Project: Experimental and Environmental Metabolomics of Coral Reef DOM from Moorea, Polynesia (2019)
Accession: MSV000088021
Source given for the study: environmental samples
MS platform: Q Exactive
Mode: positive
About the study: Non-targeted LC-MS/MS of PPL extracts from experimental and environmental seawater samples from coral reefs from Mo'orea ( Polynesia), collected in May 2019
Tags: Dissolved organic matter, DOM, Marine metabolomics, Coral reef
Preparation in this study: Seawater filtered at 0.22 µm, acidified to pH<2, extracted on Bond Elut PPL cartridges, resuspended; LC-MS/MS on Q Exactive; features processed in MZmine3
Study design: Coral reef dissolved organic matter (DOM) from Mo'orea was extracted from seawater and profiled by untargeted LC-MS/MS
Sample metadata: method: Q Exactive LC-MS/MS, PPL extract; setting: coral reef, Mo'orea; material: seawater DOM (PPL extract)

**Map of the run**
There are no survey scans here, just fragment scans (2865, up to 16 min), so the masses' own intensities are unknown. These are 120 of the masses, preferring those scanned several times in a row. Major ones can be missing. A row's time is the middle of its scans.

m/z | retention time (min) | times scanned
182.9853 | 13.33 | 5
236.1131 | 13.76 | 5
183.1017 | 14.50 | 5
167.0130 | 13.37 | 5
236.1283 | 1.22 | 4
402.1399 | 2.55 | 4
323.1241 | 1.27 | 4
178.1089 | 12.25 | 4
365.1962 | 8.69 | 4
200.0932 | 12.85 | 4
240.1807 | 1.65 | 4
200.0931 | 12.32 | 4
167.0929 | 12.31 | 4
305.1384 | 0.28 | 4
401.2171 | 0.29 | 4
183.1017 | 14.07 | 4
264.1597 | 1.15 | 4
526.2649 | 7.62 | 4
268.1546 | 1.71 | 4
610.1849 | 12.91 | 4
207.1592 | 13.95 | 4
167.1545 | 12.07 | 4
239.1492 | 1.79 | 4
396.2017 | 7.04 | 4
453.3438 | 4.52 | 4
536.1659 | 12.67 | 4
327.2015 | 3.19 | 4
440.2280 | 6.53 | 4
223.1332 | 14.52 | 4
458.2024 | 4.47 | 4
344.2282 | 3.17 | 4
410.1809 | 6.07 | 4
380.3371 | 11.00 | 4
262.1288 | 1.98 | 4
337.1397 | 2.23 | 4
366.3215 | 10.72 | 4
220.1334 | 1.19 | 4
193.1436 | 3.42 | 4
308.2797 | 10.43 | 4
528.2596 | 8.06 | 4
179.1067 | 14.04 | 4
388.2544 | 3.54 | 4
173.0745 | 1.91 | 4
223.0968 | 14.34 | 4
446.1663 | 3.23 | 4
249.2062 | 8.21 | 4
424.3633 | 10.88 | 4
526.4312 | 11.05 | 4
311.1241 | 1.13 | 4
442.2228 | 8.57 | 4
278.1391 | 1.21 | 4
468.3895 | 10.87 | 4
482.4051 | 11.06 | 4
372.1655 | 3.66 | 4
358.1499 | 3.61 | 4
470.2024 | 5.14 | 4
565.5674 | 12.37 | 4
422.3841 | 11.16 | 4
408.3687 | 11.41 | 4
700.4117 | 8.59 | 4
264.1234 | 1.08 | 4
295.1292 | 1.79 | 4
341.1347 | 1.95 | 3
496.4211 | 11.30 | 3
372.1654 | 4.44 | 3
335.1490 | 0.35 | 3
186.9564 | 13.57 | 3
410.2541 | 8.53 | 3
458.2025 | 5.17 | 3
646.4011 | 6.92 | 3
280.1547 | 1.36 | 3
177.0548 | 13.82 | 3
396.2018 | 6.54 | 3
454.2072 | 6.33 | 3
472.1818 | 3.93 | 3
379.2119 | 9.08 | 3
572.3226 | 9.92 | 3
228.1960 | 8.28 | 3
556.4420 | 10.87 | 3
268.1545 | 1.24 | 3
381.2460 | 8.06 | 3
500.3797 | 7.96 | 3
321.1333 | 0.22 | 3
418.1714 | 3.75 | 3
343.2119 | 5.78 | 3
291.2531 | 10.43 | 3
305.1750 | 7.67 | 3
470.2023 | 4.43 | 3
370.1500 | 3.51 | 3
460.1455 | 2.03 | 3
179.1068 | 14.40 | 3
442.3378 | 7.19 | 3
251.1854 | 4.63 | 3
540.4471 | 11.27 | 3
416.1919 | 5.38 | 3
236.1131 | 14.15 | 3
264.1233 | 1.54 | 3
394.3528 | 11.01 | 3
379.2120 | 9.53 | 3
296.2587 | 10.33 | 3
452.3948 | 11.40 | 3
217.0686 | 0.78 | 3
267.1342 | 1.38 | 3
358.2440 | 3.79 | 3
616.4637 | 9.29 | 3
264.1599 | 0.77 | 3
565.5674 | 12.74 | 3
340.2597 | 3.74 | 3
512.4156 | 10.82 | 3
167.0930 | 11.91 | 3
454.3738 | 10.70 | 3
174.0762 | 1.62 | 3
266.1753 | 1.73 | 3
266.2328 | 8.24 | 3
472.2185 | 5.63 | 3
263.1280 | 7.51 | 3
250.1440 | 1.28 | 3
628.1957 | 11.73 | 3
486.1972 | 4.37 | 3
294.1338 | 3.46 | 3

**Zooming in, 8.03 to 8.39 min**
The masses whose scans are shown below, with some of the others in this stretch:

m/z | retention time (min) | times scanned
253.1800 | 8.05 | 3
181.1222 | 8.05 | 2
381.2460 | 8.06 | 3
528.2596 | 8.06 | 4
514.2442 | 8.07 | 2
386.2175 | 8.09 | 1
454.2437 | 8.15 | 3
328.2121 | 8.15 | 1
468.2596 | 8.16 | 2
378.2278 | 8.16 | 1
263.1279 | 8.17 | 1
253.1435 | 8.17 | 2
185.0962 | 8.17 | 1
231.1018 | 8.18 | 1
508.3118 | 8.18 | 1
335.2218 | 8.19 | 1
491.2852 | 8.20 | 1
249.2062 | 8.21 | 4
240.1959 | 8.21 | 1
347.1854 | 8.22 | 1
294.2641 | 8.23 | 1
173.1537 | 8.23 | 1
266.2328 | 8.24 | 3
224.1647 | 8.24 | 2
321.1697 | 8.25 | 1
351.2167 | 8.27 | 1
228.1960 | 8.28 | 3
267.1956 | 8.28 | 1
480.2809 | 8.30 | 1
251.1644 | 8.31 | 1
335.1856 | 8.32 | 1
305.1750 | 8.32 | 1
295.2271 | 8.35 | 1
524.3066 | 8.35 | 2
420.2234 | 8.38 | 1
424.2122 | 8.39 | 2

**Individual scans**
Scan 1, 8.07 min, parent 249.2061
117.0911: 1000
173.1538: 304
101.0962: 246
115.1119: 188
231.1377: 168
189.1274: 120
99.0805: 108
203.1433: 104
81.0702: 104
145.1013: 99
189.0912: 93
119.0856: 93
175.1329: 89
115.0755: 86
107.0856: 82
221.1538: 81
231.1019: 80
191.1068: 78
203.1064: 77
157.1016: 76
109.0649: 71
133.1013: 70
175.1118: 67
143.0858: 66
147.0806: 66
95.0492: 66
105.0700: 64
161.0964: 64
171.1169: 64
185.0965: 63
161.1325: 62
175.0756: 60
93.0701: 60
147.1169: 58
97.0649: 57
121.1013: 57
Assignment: C13H29O4+; most likely C13H28O4 as [M+H]+. No structure assigned. (p = 0.90).
Peak assignments: 175.1329: C9H19O3+ (loss of C4H10O); 173.1538: C10H21O2+ (loss of C3H8O2); 161.1325: C12H17+; 147.1169: C11H15+; 133.1013: C10H13+; 121.1013: C9H13+; 119.0856: C9H11+; 117.0911: C6H13O2+ (loss of C7H16O2); 115.1119: C7H15O+ (loss of C6H14O3); 115.0755: C6H11O2+; 109.0649: C7H9O+; 107.0856: C8H11+; 105.0700: C8H9+; 101.0962: C6H13O+ (loss of C7H16O3); 99.0805: C6H11O+; 97.0649: C6H9O+; 95.0492: C6H7O+; 93.0701: C7H9+; 81.0702: C6H9+

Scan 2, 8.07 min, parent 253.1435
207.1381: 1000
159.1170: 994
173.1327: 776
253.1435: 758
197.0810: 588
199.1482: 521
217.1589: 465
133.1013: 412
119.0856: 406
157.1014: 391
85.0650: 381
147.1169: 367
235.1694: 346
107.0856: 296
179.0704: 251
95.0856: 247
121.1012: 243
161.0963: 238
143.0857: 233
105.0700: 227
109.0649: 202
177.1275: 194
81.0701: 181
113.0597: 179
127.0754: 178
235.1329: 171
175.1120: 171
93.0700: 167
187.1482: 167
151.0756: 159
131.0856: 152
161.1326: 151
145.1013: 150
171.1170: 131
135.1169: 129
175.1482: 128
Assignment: C14H21O4+; most likely C14H20O4 as [M+H]+. No structure assigned. (p = 0.93).
Peak assignments: 253.1435: C14H21O4+ precursor; 235.1329: C14H19O3+ (loss of H2O); 207.1381: C13H19O2+ (loss of CH2O2); 197.0810: C10H13O4+ (loss of C4H8); 179.0704: C10H11O3+ (loss of C4H10O); 177.1275: C12H17O+ (loss of C2H4O3); 175.1482: C13H19+ (loss of CH2O4); 175.1120: C12H15O+ (loss of C2H6O3); 173.1327: C13H17+ (loss of CH4O4); 171.1170: C13H15+; 161.1326: C12H17+ (loss of C2H4O4); 161.0963: C11H13O+ (loss of C3H8O3); 159.1170: C12H15+ (loss of C2H6O4); 157.1014: C12H13+; 151.0756: C9H11O2+ (loss of C5H10O2); 147.1169: C11H15+ (loss of C3H6O4); 145.1013: C11H13+ (loss of C3H8O4); 143.0857: C11H11+; 135.1169: C10H15+ (loss of C4H6O4); 133.1013: C10H13+ (loss of C4H8O4); 131.0856: C10H11+ (loss of C4H10O4); 127.0754: C7H11O2+ (loss of C7H10O2); 121.1012: C9H13+ (loss of C5H8O4); 119.0856: C9H11+ (loss of C5H10O4); 113.0597: C6H9O2+ (loss of C8H12O2); 109.0649: C7H9O+ (loss of C7H12O3); 107.0856: C8H11+ (loss of C6H10O4); 105.0700: C8H9+ (loss of C6H12O4); 95.0856: C7H11+ (loss of C7H10O4); 93.0700: C7H9+ (loss of C7H12O4); 85.0650: C5H9O+ (loss of C9H12O3); 81.0701: C6H9+ (loss of C8H12O4)

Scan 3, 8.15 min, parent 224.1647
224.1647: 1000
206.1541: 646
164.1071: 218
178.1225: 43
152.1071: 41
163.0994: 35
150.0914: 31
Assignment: Composition C13H22NO2+; not identified further. (p = 1.00).
Peak assignments: 224.1647: C13H22NO2+ precursor; 206.1541: C13H20NO+ (loss of H2O); 178.1225: C11H16NO+ (loss of C2H6O); 164.1071: C10H14NO+ (loss of C3H8O); 152.1071: C9H14NO+ (loss of C4H8O); 150.0914: C9H12NO+ (loss of C4H10O)

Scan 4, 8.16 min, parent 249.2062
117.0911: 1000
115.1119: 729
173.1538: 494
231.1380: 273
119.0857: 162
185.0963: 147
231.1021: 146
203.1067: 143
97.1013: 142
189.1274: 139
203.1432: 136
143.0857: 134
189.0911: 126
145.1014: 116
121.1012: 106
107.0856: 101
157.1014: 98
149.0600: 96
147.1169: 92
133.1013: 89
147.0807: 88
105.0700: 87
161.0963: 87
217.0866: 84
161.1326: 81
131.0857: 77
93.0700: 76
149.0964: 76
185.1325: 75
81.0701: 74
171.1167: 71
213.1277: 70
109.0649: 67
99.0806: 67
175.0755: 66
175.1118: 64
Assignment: C13H29O4+; most likely C13H28O4 as [M+H]+. No structure assigned. (p = 0.98). Class: Organooxygen compounds.
Peak assignments: 173.1538: C10H21O2+ (loss of C3H8O2); 161.1326: C12H17+; 147.1169: C11H15+; 133.1013: C10H13+; 121.1012: C9H13+; 119.0857: C9H11+; 117.0911: C6H13O2+ (loss of C7H16O2); 115.1119: C7H15O+ (loss of C6H14O3); 109.0649: C7H9O+; 107.0856: C8H11+; 105.0700: C8H9+; 99.0806: C6H11O+; 97.1013: C7H13+; 93.0700: C7H9+; 81.0701: C6H9+

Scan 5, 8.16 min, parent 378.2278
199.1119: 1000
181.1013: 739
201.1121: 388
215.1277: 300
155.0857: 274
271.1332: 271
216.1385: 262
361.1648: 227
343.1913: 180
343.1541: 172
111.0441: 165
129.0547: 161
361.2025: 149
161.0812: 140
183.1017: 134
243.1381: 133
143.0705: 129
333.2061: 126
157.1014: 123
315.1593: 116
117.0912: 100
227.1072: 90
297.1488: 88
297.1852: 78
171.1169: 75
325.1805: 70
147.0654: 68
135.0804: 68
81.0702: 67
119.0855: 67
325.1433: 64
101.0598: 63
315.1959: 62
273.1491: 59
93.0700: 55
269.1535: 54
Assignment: Composition C21H32NO5+; not identified further. (p = 0.91).
Peak assignments: 343.1913: C21H27O4+ (loss of H2O + NH3); 333.2061: C20H29O4+ (loss of CH3NO); 325.1805: C21H25O3+ (loss of 2 H2O + NH3); 315.1959: C20H27O3+ (loss of CH5NO2); 315.1593: C19H23O4+; 297.1852: C20H25O2+; 297.1488: C19H21O3+; 273.1491: C17H21O3+ (loss of C4H11NO2); 269.1535: C18H21O2+; 243.1381: C16H19O2+ (loss of C5H13NO3); 216.1385: C14H18NO+ (loss of C7H14O4); 215.1277: C11H19O4+ (loss of C10H13NO); 201.1121: C10H17O4+ (loss of C11H15NO); 199.1119: C14H15O+ (loss of C7H17NO4); 183.1017: C10H15O3+ (loss of C11H17NO2); 181.1013: C14H13+; 171.1169: C13H15+; 161.0812: C7H13O4+; 157.1014: C12H13+; 155.0857: C12H11+; 147.0654: C6H11O4+; 143.0705: C7H11O3+; 135.0804: C9H11O+; 129.0547: C6H9O3+; 119.0855: C9H11+; 117.0912: C6H13O2+; 111.0441: C6H7O2+; 101.0598: C5H9O2+; 93.0700: C7H9+; 81.0702: C6H9+

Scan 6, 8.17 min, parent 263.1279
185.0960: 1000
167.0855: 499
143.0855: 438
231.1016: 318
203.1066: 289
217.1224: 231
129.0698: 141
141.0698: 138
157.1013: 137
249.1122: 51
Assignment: Composition C15H19O4+; not identified further. (p = 1.00).
Peak assignments: 249.1122: C14H17O4+ (loss of CH2); 231.1016: C14H15O3+ (loss of CH4O); 217.1224: C14H17O2+ (loss of CH2O2); 203.1066: C13H15O2+ (loss of C2H4O2); 185.0960: C13H13O+ (loss of C2H6O3); 167.0855: C13H11+; 157.1013: C12H13+ (loss of C3H6O4); 143.0855: C11H11+ (loss of C4H8O4); 141.0698: C11H9+ (loss of C4H10O4); 129.0698: C10H9+ (loss of C5H10O4)

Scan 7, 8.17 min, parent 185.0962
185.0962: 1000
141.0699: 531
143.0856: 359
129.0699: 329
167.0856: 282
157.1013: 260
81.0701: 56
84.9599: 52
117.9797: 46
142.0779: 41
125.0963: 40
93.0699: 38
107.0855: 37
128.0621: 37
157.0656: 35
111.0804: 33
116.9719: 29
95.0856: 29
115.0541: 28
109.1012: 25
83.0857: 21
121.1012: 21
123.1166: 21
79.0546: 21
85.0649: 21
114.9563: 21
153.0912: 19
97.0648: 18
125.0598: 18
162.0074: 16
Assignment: Composition C13H13O+; not identified further. (p = 1.00).
Peak assignments: 185.0962: C13H13O+ precursor; 167.0856: C13H11+ (loss of H2O); 157.1013: C12H13+ (loss of CO); 157.0656: C11H9O+ (loss of C2H4); 143.0856: C11H11+ (loss of C2H2O); 141.0699: C11H9+ (loss of C2H4O); 129.0699: C10H9+ (loss of C3H4O); 115.0541: C9H7+ (loss of C4H6O); 93.0699: C7H9+ (loss of C6H4O); 81.0701: C6H9+ (loss of C7H4O)

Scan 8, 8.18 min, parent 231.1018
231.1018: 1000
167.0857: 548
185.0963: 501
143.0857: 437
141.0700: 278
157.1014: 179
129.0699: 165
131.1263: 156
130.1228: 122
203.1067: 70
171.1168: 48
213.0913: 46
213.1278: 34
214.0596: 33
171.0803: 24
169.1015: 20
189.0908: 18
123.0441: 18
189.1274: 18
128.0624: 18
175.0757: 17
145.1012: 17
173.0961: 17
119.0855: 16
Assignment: Composition C14H15O3+; not identified further. (p = 1.00).
Peak assignments: 231.1018: C14H15O3+ precursor; 213.0913: C14H13O2+ (loss of H2O); 203.1067: C13H15O2+ (loss of CO); 185.0963: C13H13O+ (loss of CH2O2); 171.0803: C12H11O+ (loss of C2H4O2); 167.0857: C13H11+ (loss of CH2O2 + H2O); 157.1014: C12H13+ (loss of C2H2O3); 143.0857: C11H11+ (loss of C3H4O3); 141.0700: C11H9+ (loss of C3H6O3); 129.0699: C10H9+ (loss of C4H6O3)

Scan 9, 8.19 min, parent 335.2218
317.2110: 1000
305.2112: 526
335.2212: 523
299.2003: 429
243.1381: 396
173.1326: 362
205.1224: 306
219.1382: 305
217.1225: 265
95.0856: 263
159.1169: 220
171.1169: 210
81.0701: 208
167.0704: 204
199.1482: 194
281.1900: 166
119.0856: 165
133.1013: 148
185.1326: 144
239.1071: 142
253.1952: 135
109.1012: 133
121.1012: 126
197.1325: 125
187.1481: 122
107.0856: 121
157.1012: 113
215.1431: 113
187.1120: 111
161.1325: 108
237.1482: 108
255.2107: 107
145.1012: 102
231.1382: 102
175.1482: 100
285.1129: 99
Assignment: Composition C20H31O4+; not identified further. (p = 1.00).
Peak assignments: 335.2212: C20H31O4+ precursor; 317.2110: C20H29O3+ (loss of H2O); 305.2112: C19H29O3+ (loss of CH2O); 299.2003: C20H27O2+ (loss of 2 H2O); 281.1900: C20H25O+ (loss of 3 H2O); 255.2107: C19H27+ (loss of CH4O4); 253.1952: C19H25+; 237.1482: C14H21O3+ (loss of C6H10O); 231.1382: C15H19O2+ (loss of C5H12O2); 219.1382: C14H19O2+ (loss of C6H12O2); 217.1225: C14H17O2+ (loss of C6H14O2); 215.1431: C15H19O+ (loss of C5H12O3); 205.1224: C13H17O2+ (loss of C7H14O2); 199.1482: C15H19+ (loss of C5H12O4); 187.1481: C14H19+ (loss of C6H12O4); 187.1120: C13H15O+ (loss of C7H16O3); 185.1326: C14H17+ (loss of C6H14O4); 175.1482: C13H19+ (loss of C7H12O4); 173.1326: C13H17+ (loss of C7H14O4); 171.1169: C13H15+ (loss of C7H16O4); 167.0704: C9H11O3+ (loss of C11H20O); 161.1325: C12H17+ (loss of C8H14O4); 159.1169: C12H15+ (loss of C8H16O4); 157.1012: C12H13+ (loss of C8H18O4); 145.1012: C11H13+ (loss of C9H18O4); 133.1013: C10H13+; 121.1012: C9H13+; 119.0856: C9H11+; 109.1012: C8H13+; 107.0856: C8H11+; 95.0856: C7H11+; 81.0701: C6H9+

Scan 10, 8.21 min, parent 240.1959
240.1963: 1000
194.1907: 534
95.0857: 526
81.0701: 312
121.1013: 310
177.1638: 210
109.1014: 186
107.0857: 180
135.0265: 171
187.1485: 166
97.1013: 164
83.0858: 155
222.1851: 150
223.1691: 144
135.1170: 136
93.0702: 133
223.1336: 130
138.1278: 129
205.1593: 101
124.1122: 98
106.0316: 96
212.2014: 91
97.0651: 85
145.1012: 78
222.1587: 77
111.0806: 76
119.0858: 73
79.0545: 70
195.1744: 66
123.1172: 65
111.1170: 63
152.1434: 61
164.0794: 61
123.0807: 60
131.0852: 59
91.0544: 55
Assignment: Composition C14H26NO2+; not identified further. (p = 1.00).
Possible structures (probability): 14-amino-14-oxotetradecanoic acid, NC(=O)CCCCCCCCCCCCC(=O)O as [M+H-H2O]+ (in silico): 11%; azacyclopentadecane-2,15-dione, O=C1CCCCCCCCCCCCC(=O)N1 as [M+H]+: 9%; 13-cyanotridecanoic acid, N#CCCCCCCCCCCCCC(=O)O as [M+H]+: 5%; something else: 75%
Peak assignments: 240.1963: C14H26NO2+ precursor; 223.1691: C14H23O2+ (loss of NH3); 222.1851: C14H24NO+ (loss of H2O); 212.2014: C13H26NO+ (loss of CO); 205.1593: C14H21O+ (loss of H2O + NH3); 195.1744: C13H23O+ (loss of CH3NO); 194.1907: C13H24N+ (loss of CH2O2); 187.1485: C14H19+ (loss of 2 H2O + NH3); 177.1638: C13H21+ (loss of CH5NO2); 152.1434: C10H18N+ (loss of C4H8O2); 145.1012: C11H13+; 138.1278: C9H16N+ (loss of C5H10O2); 135.1170: C10H15+ (loss of C4H11NO2); 131.0852: C10H11+; 124.1122: C8H14N+ (loss of C6H12O2); 123.1172: C9H15+ (loss of C5H11NO2); 123.0807: C8H11O+ (loss of C6H15NO); 121.1013: C9H13+ (loss of C5H13NO2); 119.0858: C9H11+; 111.1170: C8H15+ (loss of C6H11NO2); 111.0806: C7H11O+ (loss of C7H15NO); 109.1014: C8H13+ (loss of C6H13NO2); 107.0857: C8H11+ (loss of C6H15NO2); 97.1013: C7H13+ (loss of C7H13NO2); 97.0651: C6H9O+ (loss of C8H17NO); 95.0857: C7H11+ (loss of C7H15NO2); 93.0702: C7H9+ (loss of C7H17NO2); 91.0544: C7H7+; 83.0858: C6H11+ (loss of C8H15NO2); 81.0701: C6H9+ (loss of C8H17NO2); 79.0545: C6H7+ (loss of C8H19NO2)

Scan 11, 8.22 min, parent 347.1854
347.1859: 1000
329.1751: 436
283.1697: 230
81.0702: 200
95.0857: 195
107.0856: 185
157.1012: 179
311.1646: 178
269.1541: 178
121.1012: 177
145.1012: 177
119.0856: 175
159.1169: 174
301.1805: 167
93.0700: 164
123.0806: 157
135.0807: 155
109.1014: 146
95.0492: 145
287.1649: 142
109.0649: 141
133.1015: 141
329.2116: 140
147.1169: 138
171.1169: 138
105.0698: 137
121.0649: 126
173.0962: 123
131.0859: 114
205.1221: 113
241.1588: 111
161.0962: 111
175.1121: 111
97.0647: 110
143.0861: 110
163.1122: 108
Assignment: Composition C20H27O5+; not identified further. (p = 1.00).
Peak assignments: 347.1859: C20H27O5+ precursor; 329.1751: C20H25O4+ (loss of H2O); 311.1646: C20H23O3+ (loss of 2 H2O); 301.1805: C19H25O3+ (loss of CH2O2); 287.1649: C18H23O3+ (loss of C2H4O2); 283.1697: C19H23O2+ (loss of CH2O2 + H2O); 269.1541: C18H21O2+ (loss of C2H6O3); 241.1588: C17H21O+ (loss of C3H6O4); 205.1221: C13H17O2+ (loss of C7H10O3); 175.1121: C12H15O+ (loss of C8H12O4); 173.0962: C12H13O+ (loss of C8H14O4); 171.1169: C13H15+ (loss of C7H12O5); 163.1122: C11H15O+ (loss of C9H12O4); 161.0962: C11H13O+ (loss of C9H14O4); 159.1169: C12H15+ (loss of C8H12O5); 157.1012: C12H13+ (loss of C8H14O5); 147.1169: C11H15+; 145.1012: C11H13+; 143.0861: C11H11+; 135.0807: C9H11O+; 133.1015: C10H13+; 131.0859: C10H11+; 123.0806: C8H11O+; 121.1012: C9H13+; 121.0649: C8H9O+; 119.0856: C9H11+; 109.1014: C8H13+; 109.0649: C7H9O+; 107.0856: C8H11+; 105.0698: C8H9+; 97.0647: C6H9O+; 95.0857: C7H11+; 95.0492: C6H7O+; 93.0700: C7H9+; 81.0702: C6H9+

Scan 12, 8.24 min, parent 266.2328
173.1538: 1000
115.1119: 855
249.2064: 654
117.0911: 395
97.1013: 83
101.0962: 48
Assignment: Appears at about the same time as scan 1, and the two masses fit one molecule, C13H28O4, as [M+H]+ there and [M+NH4]+ here. [M+NH4]+ of C13H28O4, probably Tri(propylene glycol) butyl ether, CCCCOCC(C)OCC(C)OCC(C)O. (p = 0.71). Class: Organooxygen compounds.
Possible structures for C13H28O4 [M+NH4]+ (probability): Tri(propylene glycol) butyl ether, CCCCOCC(C)OCC(C)OCC(C)O: 71%; 3-[3-(3-butoxypropoxy)propoxy]propan-1-ol, CCCCOCCCOCCCOCCCO: 8%; something else: 21%
Peak assignments: 249.2064: C13H29O4+ (loss of NH3); 173.1538: C10H21O2+ (*C(C)COC(C)COCCCC); 117.0911: C6H13O2+ (*CC(C)OCC(C)O); 115.1119: C7H15O+ (*C(C)COCCCC); 101.0962: C6H13O+; 97.1013: C7H13+

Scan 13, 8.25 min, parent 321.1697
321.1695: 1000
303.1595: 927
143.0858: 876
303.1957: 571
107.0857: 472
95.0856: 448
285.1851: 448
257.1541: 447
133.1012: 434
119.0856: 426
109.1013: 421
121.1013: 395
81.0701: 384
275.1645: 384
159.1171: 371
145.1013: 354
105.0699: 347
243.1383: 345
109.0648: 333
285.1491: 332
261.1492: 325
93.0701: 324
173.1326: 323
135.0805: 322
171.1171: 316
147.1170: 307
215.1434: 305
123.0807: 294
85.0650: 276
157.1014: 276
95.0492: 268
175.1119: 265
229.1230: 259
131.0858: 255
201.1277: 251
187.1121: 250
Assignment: Composition C18H25O5+; not identified further. (p = 0.92).
Peak assignments: 321.1695: C18H25O5+ precursor; 303.1595: C18H23O4+ (loss of H2O); 285.1491: C18H21O3+ (loss of 2 H2O); 275.1645: C17H23O3+ (loss of CH2O2); 261.1492: C16H21O3+ (loss of C2H4O2); 257.1541: C17H21O2+ (loss of CH2O2 + H2O); 243.1383: C16H19O2+ (loss of C2H6O3); 229.1230: C15H17O2+ (loss of C3H8O3); 215.1434: C15H19O+ (loss of C3H6O4); 201.1277: C14H17O+ (loss of C4H8O4); 187.1121: C13H15O+ (loss of C5H10O4); 175.1119: C12H15O+ (loss of C6H10O4); 173.1326: C13H17+ (loss of C5H8O5); 171.1171: C13H15+ (loss of C5H10O5); 159.1171: C12H15+ (loss of C6H10O5); 157.1014: C12H13+ (loss of C6H12O5); 147.1170: C11H15+ (loss of C7H10O5); 145.1013: C11H13+ (loss of C7H12O5); 143.0858: C11H11+ (loss of C7H14O5); 135.0805: C9H11O+ (loss of C9H14O4); 133.1012: C10H13+ (loss of C8H12O5); 131.0858: C10H11+ (loss of C8H14O5); 123.0807: C8H11O+ (loss of C10H14O4); 121.1013: C9H13+; 119.0856: C9H11+; 109.1013: C8H13+; 109.0648: C7H9O+; 107.0857: C8H11+; 105.0699: C8H9+; 95.0856: C7H11+; 95.0492: C6H7O+; 93.0701: C7H9+; 85.0650: C5H9O+; 81.0701: C6H9+

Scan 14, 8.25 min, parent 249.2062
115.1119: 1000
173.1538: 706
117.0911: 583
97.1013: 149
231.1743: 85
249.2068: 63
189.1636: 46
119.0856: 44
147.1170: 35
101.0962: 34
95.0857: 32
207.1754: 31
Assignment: Appears at about the same time as scan 12, and together they fit one molecule, C13H28O4, as [M+NH4]+ there and [M+H]+ here. That would make the ion C13H29O4+.
Peak assignments: 249.2068: C13H29O4+ precursor; 173.1538: C10H21O2+ (loss of C3H8O2); 119.0856: C9H11+; 117.0911: C6H13O2+ (loss of C7H16O2); 115.1119: C7H15O+ (loss of C6H14O3); 97.1013: C7H13+

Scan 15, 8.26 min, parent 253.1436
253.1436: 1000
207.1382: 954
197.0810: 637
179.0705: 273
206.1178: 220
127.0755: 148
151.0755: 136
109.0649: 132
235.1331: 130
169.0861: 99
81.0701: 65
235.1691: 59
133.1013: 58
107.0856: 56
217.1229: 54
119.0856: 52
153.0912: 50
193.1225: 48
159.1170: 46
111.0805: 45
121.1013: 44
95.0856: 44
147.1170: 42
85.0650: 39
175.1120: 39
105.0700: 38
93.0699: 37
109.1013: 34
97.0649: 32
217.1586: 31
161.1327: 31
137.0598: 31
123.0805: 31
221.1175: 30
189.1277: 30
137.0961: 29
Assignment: C14H21O4+; most likely C14H20O4 as [M+H]+. No structure assigned. (p = 0.91).
Peak assignments: 253.1436: C14H21O4+ precursor; 235.1331: C14H19O3+ (loss of H2O); 217.1229: C14H17O2+ (loss of 2 H2O); 207.1382: C13H19O2+ (loss of CH2O2); 197.0810: C10H13O4+ (loss of C4H8); 193.1225: C12H17O2+ (loss of C2H4O2); 179.0705: C10H11O3+ (loss of C4H10O); 175.1120: C12H15O+ (loss of C2H6O3); 169.0861: C9H13O3+ (loss of C5H8O); 159.1170: C12H15+ (loss of C2H6O4); 153.0912: C9H13O2+ (loss of C5H8O2); 151.0755: C9H11O2+ (loss of C5H10O2); 147.1170: C11H15+ (loss of C3H6O4); 133.1013: C10H13+ (loss of C4H8O4); 127.0755: C7H11O2+ (loss of C7H10O2); 121.1013: C9H13+ (loss of C5H8O4); 119.0856: C9H11+ (loss of C5H10O4); 111.0805: C7H11O+ (loss of C7H10O3); 109.0649: C7H9O+ (loss of C7H12O3); 107.0856: C8H11+ (loss of C6H10O4); 105.0700: C8H9+ (loss of C6H12O4); 95.0856: C7H11+ (loss of C7H10O4); 85.0650: C5H9O+ (loss of C9H12O3); 81.0701: C6H9+ (loss of C8H12O4)

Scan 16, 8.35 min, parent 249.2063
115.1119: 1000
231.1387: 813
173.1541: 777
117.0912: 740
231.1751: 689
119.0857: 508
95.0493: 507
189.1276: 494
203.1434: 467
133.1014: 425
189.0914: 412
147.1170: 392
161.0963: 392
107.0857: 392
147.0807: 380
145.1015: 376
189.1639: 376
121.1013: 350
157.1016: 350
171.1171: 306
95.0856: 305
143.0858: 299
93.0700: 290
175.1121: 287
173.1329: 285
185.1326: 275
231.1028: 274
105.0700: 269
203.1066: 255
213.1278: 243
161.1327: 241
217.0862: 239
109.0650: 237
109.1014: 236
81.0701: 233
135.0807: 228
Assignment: Comes out with scan 12, and the two masses fit one molecule, C13H28O4, as [M+NH4]+ there and [M+H]+ here. So this ion is probably C13H29O4+.

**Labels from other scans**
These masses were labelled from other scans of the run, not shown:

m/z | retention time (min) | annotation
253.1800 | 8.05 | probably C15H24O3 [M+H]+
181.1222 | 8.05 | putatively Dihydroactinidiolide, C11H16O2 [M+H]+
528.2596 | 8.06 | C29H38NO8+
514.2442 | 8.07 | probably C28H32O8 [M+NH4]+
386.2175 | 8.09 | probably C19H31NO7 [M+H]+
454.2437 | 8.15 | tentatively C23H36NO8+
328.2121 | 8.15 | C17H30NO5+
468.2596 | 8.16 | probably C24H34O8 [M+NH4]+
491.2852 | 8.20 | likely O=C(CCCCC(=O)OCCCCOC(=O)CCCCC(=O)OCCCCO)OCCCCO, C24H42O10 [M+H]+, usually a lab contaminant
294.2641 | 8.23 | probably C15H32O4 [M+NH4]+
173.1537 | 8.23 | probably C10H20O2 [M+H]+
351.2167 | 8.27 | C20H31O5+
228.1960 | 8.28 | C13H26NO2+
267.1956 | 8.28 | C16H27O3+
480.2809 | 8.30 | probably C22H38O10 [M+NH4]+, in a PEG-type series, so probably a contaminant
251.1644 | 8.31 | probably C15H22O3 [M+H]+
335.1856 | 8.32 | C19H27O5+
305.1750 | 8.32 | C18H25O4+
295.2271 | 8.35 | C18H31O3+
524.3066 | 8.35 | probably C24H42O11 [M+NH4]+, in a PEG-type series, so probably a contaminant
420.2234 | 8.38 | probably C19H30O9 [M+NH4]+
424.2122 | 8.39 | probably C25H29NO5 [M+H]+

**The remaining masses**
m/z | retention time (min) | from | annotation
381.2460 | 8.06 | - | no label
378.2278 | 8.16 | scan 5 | C21H32NO5+
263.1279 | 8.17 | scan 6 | C15H19O4+
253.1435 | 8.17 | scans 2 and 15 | probably C14H20O4 [M+H]+
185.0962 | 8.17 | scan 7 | C13H13O+
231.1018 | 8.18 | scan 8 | C14H15O3+
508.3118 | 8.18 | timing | probably [M+NH4]+ of the molecule that gives 491.2852 (C24H42O10), usually a lab contaminant
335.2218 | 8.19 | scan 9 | C20H31O4+
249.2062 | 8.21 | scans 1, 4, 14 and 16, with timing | probably [M+H]+ of the molecule that gives 266.2328 (likely Tri(propylene glycol) butyl ether), usually a lab contaminant
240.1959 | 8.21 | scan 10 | C14H26NO2+
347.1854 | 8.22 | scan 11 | C20H27O5+
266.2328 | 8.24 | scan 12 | likely Tri(propylene glycol) butyl ether, C13H28O4 [M+NH4]+, usually a lab contaminant
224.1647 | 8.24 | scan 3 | C13H22NO2+
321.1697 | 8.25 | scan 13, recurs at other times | C18H25O5+ (perhaps background, or a peak's tail)

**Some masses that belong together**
- At 8.20 min, 2 masses probably come from one molecule, likely O=C(CCCCC(=O)OCCCCOC(=O)CCCCC(=O)OCCCCO)OCCCCO (C24H42O10), usually a lab contaminant: 491.2852 [M+H]+ and 508.3118 [M+NH4]+.
- At 8.24 min, 2 masses probably come from one molecule, likely Tri(propylene glycol) butyl ether (C13H28O4), usually a lab contaminant: 266.2328 [M+NH4]+ and 249.2062 [M+H]+.